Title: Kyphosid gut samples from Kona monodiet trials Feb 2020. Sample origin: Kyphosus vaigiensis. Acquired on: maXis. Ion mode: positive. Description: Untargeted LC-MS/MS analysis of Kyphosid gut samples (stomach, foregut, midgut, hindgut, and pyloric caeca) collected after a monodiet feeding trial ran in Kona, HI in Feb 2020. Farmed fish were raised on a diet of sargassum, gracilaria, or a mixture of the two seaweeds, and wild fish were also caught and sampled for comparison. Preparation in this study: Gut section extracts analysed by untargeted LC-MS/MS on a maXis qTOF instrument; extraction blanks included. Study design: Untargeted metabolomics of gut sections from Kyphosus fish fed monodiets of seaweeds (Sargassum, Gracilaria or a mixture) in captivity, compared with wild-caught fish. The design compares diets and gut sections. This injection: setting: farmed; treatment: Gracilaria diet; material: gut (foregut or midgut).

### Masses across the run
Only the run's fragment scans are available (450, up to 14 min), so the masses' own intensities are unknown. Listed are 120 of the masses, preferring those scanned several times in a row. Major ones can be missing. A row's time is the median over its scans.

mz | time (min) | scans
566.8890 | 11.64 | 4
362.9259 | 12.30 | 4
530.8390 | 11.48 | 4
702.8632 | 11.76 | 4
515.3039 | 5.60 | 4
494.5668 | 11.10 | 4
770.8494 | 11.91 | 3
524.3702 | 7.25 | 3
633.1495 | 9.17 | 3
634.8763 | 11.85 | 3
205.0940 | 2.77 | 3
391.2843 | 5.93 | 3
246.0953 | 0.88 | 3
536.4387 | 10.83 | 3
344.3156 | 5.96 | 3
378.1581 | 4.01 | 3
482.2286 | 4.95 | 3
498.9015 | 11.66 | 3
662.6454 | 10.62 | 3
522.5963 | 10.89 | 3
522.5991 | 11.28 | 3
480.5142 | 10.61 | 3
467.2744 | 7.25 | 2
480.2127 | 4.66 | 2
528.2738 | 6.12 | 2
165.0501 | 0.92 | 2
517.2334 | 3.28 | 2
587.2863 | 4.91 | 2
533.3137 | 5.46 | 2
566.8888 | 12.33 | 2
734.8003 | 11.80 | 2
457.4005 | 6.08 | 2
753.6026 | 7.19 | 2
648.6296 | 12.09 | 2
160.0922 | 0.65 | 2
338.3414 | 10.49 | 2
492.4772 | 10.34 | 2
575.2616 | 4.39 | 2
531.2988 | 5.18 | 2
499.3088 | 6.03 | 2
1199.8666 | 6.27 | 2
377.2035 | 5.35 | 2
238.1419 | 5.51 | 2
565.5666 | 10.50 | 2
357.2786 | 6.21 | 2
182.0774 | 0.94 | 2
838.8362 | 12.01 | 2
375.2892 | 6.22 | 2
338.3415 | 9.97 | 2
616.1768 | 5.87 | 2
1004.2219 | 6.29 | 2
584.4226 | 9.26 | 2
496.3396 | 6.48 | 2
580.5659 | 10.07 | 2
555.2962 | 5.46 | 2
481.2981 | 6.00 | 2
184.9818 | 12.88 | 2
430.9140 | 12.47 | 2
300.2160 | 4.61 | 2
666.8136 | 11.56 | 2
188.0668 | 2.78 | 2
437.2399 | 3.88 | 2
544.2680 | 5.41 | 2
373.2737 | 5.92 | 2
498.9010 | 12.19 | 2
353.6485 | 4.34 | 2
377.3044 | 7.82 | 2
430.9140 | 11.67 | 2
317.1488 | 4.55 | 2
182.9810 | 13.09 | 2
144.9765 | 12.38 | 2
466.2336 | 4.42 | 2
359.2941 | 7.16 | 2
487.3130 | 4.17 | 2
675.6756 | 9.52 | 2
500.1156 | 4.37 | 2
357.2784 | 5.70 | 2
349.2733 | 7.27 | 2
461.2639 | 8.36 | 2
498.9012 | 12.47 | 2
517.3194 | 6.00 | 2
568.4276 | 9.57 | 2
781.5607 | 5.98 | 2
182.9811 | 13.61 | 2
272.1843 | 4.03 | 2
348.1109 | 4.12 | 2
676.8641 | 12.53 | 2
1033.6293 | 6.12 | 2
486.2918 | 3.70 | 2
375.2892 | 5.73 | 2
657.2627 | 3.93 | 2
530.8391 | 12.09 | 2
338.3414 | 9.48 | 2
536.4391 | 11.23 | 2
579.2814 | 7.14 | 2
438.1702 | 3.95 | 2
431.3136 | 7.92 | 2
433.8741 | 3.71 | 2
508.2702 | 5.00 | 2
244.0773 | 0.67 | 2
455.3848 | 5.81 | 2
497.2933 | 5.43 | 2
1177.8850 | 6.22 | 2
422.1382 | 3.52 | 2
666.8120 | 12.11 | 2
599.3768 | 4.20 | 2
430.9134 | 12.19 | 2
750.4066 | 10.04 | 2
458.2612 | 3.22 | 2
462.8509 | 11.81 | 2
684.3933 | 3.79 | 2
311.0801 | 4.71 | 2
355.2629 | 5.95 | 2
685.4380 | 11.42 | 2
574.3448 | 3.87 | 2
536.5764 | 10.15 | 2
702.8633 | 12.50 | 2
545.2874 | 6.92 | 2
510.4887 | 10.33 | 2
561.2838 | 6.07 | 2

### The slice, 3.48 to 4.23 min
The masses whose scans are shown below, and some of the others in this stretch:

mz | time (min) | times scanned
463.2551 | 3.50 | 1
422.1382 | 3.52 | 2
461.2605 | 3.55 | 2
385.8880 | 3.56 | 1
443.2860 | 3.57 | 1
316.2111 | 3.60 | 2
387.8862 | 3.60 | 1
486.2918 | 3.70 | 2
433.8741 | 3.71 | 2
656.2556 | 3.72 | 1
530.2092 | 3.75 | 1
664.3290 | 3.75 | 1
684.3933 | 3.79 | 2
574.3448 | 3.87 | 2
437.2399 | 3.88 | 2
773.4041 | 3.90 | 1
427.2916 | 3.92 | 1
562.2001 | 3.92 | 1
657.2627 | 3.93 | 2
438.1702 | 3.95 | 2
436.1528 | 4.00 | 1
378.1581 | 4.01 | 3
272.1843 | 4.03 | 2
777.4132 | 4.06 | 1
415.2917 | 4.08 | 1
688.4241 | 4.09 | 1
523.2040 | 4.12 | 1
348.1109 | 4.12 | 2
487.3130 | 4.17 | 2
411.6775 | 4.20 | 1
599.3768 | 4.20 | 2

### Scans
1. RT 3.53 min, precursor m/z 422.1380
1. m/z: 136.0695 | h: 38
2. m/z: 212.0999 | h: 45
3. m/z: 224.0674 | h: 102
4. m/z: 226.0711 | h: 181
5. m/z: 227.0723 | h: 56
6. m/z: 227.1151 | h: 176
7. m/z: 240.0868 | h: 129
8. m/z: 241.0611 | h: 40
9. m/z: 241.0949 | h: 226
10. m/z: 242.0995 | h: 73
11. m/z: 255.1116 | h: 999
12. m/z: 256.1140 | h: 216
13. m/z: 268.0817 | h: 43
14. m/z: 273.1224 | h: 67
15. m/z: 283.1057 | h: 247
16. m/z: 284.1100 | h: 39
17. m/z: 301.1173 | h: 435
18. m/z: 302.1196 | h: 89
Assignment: C19H24N3O6S+; most likely C19H23N3O6S as [M+H]+. No structure assigned. Confidence 0.91. Class: Carboxylic acids and derivatives.
Assigned peaks: 301.1173 C16H17N2O4+; 283.1057 C13H17NO6+•; 273.1224 C15H17N2O3+; 268.0817 C12H14NO6+; 241.0949 C11H15NO5+•; 241.0611 C13H9N2O3+; 240.0868 C11H14NO5+; 227.1151 C11H17NO4+•; 226.0711 C10H12NO5+; 224.0674 C9H10N3O4+

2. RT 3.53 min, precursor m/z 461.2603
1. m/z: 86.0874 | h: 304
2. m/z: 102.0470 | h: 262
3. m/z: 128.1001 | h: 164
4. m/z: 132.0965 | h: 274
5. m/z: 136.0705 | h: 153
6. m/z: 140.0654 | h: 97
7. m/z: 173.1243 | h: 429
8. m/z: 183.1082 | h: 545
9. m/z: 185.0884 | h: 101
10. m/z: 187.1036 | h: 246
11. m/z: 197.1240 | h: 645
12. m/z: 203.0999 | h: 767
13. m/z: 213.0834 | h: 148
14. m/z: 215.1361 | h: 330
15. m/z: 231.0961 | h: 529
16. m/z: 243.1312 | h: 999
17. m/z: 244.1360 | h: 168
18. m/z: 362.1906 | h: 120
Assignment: Ion formula C20H37N4O8+; adduct and structure open. A better scan would help confirm this.

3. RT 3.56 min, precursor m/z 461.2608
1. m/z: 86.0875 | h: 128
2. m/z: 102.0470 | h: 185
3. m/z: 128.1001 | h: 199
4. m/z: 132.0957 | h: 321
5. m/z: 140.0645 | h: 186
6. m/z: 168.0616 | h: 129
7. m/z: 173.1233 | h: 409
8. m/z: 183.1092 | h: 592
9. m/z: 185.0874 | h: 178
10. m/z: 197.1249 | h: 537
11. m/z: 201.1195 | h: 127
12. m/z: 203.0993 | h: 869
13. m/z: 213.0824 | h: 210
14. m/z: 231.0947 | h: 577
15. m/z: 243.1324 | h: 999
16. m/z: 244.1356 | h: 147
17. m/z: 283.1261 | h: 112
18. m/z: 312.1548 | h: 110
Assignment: Ion formula C20H37N4O8+; adduct and structure open. A better scan would help confirm this.

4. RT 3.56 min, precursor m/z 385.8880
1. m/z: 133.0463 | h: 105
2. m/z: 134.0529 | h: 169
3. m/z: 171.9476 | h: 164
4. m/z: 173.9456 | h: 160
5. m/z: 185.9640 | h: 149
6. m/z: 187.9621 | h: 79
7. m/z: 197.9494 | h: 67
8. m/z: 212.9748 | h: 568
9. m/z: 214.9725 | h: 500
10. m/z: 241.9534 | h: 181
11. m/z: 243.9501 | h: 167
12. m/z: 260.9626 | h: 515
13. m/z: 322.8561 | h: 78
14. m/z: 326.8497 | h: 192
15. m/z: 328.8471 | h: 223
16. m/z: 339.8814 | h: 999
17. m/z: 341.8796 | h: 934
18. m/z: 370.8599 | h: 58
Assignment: Likely inorganic or metal-containing ion. Confidence 0.80.

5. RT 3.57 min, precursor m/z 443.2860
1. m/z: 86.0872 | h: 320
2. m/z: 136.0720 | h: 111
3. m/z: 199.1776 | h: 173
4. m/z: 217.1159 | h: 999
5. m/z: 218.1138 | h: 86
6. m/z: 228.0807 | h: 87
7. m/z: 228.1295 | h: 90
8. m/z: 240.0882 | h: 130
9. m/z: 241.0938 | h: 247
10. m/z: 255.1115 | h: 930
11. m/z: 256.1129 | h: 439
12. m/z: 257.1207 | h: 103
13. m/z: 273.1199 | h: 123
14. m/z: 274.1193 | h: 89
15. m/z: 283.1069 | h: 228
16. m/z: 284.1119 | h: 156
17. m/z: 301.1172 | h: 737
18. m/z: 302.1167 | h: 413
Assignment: Ion formula C21H39N4O6+; adduct and structure open. A better scan would help confirm this.

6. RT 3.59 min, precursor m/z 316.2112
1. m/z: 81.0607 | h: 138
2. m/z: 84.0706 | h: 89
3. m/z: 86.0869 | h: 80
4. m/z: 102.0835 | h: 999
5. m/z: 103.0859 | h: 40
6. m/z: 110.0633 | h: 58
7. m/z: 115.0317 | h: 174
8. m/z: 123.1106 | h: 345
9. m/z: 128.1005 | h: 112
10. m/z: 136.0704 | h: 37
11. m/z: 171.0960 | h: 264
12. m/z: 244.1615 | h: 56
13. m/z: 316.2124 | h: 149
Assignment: Ion formula C16H30NO5+; adduct and structure open. A better scan would help confirm this. Some main peaks are unassigned, so the spectrum may be mixed.

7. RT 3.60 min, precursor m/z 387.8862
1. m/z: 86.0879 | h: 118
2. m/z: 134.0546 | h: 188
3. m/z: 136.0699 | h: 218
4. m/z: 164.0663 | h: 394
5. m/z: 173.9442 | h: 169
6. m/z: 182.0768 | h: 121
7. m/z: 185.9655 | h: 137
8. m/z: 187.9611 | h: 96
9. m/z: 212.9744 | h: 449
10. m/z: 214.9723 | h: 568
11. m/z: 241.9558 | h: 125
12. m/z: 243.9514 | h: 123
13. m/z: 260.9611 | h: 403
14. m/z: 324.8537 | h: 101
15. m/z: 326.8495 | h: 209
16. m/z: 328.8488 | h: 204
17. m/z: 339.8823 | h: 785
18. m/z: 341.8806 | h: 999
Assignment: Mass differences fit CH2O2 to 341.8806, CH4S to 339.8823.

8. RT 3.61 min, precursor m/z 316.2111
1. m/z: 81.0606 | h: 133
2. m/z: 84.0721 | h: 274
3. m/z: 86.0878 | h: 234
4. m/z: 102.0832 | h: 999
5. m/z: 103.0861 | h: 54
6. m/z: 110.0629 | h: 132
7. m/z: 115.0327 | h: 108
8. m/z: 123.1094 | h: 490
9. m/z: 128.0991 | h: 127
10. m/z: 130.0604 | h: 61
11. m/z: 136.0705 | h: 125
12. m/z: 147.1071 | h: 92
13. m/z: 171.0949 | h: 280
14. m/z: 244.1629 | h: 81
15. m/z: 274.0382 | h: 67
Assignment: Ion formula probably C16H30NO5+. A better scan would help confirm this. Some main peaks are unassigned, so the spectrum may be mixed.

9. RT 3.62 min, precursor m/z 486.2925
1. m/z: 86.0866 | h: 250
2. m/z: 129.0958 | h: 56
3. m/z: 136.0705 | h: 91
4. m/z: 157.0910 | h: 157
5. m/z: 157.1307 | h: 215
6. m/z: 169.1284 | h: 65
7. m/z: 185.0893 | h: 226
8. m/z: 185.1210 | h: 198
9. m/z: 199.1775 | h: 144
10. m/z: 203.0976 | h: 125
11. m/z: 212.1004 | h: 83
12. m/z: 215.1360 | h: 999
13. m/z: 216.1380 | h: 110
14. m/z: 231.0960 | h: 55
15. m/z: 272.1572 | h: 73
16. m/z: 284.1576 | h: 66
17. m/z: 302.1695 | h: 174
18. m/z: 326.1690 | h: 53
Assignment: Ion formula probably C22H40N5O7+. Another ion of the same compound would help confirm this.

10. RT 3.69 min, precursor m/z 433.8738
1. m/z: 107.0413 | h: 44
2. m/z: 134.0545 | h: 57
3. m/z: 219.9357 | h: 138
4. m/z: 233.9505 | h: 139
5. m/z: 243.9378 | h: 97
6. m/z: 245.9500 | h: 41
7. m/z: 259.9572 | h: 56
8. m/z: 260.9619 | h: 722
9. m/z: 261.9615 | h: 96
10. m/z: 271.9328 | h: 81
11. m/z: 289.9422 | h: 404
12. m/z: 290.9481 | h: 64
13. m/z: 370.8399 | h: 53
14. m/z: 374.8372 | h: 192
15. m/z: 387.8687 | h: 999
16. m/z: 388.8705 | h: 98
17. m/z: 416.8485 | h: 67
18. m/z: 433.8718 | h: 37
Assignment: Ion formula C14H10BrClNO2S3+; adduct and structure open.

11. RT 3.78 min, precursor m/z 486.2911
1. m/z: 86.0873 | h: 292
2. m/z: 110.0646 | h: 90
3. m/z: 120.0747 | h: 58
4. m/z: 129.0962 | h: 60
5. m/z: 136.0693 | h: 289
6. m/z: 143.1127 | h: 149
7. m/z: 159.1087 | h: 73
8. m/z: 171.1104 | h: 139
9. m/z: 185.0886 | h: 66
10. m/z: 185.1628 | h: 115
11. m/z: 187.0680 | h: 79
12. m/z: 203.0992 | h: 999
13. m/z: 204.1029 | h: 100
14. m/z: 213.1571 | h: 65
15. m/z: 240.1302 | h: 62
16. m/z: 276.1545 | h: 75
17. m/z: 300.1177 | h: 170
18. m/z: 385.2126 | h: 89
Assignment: Ion formula probably C22H40N5O7+. A better scan would help confirm this.

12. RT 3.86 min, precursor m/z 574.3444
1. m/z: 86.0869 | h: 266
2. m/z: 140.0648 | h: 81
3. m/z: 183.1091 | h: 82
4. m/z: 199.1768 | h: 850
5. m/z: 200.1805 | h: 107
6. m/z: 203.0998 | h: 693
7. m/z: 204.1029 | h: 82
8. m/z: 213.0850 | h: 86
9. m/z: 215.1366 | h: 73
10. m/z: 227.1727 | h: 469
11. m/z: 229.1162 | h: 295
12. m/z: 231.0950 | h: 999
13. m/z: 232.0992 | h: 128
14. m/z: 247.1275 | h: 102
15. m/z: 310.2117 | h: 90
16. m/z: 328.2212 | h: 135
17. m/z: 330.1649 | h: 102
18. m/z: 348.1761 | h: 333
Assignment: Ion formula C26H48N5O9+; adduct and structure open. A better scan would help confirm this.

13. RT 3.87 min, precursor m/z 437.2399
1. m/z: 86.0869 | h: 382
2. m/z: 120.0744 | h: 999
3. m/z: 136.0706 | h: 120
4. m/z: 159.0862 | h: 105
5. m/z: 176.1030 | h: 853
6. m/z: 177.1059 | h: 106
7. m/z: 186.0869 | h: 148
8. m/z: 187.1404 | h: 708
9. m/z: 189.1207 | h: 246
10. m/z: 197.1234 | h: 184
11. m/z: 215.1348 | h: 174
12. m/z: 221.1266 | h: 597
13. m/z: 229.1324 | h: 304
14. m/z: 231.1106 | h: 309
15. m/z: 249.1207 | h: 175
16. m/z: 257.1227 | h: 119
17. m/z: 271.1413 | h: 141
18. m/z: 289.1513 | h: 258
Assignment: Ion formula C21H33N4O6+; adduct and structure open. A better scan would help confirm this.

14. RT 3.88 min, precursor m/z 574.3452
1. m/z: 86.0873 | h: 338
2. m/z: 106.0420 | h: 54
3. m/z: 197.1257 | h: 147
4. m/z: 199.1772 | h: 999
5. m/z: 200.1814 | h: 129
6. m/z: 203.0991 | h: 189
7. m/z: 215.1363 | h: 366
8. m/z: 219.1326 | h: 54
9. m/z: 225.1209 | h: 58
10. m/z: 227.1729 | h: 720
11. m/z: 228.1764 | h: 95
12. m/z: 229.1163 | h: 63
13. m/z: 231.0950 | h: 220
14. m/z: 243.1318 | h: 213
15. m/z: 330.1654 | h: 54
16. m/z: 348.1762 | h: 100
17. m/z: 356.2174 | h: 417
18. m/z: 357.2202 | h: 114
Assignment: Ion formula C26H48N5O9+; adduct and structure open. A better scan would help confirm this.

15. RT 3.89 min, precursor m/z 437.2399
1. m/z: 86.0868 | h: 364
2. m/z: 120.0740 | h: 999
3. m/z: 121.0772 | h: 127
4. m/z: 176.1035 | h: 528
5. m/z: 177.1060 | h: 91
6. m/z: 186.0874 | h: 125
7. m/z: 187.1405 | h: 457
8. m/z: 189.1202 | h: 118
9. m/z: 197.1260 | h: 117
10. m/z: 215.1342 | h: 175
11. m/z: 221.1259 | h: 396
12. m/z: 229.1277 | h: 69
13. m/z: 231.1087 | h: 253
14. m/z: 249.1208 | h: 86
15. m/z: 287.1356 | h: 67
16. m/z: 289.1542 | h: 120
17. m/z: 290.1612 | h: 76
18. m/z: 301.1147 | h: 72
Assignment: Ion formula C21H33N4O6+; adduct and structure open. A better scan would help confirm this. Some main peaks are unassigned, so the spectrum may be mixed.

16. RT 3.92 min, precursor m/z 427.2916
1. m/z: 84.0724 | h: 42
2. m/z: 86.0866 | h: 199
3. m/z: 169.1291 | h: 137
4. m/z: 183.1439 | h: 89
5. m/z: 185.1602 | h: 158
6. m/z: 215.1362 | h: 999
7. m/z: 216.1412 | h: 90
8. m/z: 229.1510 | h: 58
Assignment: Ion formula probably C21H39N4O5+. A better scan would help confirm this. Some main peaks are unassigned, so the spectrum may be mixed.

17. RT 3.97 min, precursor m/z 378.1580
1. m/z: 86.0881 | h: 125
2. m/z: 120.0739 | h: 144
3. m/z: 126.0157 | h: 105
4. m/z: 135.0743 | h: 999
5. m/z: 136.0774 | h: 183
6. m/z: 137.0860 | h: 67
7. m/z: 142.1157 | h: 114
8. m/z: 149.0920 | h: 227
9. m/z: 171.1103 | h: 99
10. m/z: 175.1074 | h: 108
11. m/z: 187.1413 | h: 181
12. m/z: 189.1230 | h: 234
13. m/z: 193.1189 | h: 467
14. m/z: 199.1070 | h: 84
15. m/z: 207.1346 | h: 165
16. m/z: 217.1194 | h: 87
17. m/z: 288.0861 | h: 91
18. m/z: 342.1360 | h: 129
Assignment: Mass differences fit 2 H2O to 342.1360. By mass alone: 149.0920 C5H13N2O3+.

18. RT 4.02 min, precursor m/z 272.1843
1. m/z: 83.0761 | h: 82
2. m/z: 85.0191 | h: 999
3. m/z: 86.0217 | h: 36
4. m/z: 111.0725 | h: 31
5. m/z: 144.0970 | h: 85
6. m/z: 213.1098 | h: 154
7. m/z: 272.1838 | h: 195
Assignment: Ion formula probably C14H26NO4+. A better scan would help confirm this. Some main peaks are unassigned, so the spectrum may be mixed.

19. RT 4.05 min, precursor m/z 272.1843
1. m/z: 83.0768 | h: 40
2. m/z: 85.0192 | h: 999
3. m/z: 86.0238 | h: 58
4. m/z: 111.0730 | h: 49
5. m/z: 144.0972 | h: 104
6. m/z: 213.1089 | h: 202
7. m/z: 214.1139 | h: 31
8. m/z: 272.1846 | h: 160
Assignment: Ion formula probably C14H26NO4+. A better scan would help confirm this. Some main peaks are unassigned, so the spectrum may be mixed.

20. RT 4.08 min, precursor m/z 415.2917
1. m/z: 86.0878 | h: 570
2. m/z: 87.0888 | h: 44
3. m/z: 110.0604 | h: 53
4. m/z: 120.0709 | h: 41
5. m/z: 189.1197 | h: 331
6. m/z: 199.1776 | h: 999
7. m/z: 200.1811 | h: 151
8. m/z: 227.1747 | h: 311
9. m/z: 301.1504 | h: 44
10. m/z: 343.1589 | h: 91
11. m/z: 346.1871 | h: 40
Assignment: Ion formula C20H39N4O5+; adduct and structure open. A better scan would help confirm this. Some main peaks are unassigned, so the spectrum may be mixed.

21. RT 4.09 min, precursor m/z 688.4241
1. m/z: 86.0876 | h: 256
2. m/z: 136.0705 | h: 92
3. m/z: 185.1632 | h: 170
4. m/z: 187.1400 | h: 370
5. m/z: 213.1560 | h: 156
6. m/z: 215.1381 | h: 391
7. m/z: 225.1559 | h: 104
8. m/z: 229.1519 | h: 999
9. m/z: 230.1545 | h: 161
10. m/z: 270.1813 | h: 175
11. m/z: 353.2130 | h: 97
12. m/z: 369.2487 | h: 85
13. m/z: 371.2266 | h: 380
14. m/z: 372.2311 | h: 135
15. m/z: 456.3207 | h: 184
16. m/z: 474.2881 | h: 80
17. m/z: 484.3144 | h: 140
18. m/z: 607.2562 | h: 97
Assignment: C31H58N7O10+; most likely C31H57N7O10 as [M+H]+. No structure assigned.

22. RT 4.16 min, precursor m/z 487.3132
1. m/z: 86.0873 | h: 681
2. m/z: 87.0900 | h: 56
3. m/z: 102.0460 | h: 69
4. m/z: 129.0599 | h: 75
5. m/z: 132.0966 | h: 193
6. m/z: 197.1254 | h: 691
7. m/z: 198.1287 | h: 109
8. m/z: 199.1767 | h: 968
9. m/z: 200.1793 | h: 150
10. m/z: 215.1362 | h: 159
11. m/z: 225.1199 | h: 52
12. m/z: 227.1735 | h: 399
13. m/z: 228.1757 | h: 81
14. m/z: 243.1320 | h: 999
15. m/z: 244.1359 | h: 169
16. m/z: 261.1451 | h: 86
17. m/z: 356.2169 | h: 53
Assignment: C23H43N4O7+; most likely C23H42N4O7 as [M+H]+. No structure assigned.

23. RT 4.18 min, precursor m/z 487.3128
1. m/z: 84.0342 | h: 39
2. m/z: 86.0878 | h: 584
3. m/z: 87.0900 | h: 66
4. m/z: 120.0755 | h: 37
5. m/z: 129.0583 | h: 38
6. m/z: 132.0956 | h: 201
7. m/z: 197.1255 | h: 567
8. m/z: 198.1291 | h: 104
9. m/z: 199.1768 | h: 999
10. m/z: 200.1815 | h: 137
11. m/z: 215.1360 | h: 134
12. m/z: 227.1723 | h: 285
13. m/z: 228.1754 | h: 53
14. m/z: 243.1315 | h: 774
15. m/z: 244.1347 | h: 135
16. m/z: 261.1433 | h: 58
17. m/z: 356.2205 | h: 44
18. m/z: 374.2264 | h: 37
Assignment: C23H43N4O7+; most likely C23H42N4O7 as [M+H]+. No structure assigned. Some main peaks are unassigned, so the spectrum may be mixed.

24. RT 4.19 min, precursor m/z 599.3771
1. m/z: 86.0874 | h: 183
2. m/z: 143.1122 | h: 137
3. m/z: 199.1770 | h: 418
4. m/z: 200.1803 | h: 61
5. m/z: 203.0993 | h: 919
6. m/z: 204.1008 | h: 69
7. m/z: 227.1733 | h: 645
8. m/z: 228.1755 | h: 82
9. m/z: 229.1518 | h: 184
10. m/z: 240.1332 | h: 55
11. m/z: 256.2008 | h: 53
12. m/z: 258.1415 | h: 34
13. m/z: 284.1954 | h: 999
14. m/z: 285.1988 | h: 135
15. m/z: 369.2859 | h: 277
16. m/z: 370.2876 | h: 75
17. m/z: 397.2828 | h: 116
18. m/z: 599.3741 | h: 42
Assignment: C28H51N6O8+; most likely C28H50N6O8 as [M+H]+. No structure assigned. Confidence 0.83. Class: Polypeptides.
Assigned peaks: 599.3741 C28H51N6O8+ precursor; 369.2859 C19H37N4O3+; 284.1954 C12H24N6O2+•

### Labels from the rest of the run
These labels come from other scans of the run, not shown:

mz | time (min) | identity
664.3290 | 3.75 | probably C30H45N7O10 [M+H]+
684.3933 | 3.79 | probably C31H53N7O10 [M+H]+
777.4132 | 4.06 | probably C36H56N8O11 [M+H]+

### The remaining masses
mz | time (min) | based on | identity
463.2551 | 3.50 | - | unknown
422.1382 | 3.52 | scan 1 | probably C19H23N3O6S [M+H]+
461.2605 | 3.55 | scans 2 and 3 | probably C20H37N4O8+
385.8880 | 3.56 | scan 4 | probably an inorganic or metal-containing ion
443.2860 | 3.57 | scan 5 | probably C21H39N4O6+
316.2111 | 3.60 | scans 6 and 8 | probably C16H30NO5+ (the spectrum may be mixed)
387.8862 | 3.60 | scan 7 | unknown
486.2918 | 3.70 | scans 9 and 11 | tentatively C22H40N5O7+
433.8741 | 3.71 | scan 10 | probably C14H10BrClNO2S3+
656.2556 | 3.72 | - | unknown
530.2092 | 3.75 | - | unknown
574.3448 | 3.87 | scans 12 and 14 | probably C26H48N5O9+
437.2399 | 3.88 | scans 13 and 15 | probably C21H33N4O6+
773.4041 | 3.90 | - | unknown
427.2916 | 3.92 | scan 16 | tentatively C21H39N4O5+ (the spectrum may be mixed)
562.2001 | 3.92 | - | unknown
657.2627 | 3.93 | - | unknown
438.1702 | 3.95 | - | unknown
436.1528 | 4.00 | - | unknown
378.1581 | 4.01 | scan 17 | unknown
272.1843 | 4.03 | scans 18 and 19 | tentatively C14H26NO4+ (the spectrum may be mixed)
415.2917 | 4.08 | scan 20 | probably C20H39N4O5+ (the spectrum may be mixed)
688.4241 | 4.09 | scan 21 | probably C31H57N7O10 [M+H]+
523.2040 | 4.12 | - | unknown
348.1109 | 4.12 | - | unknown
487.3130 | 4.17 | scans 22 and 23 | probably C23H42N4O7 [M+H]+
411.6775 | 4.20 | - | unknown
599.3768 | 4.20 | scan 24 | probably C28H50N6O8 [M+H]+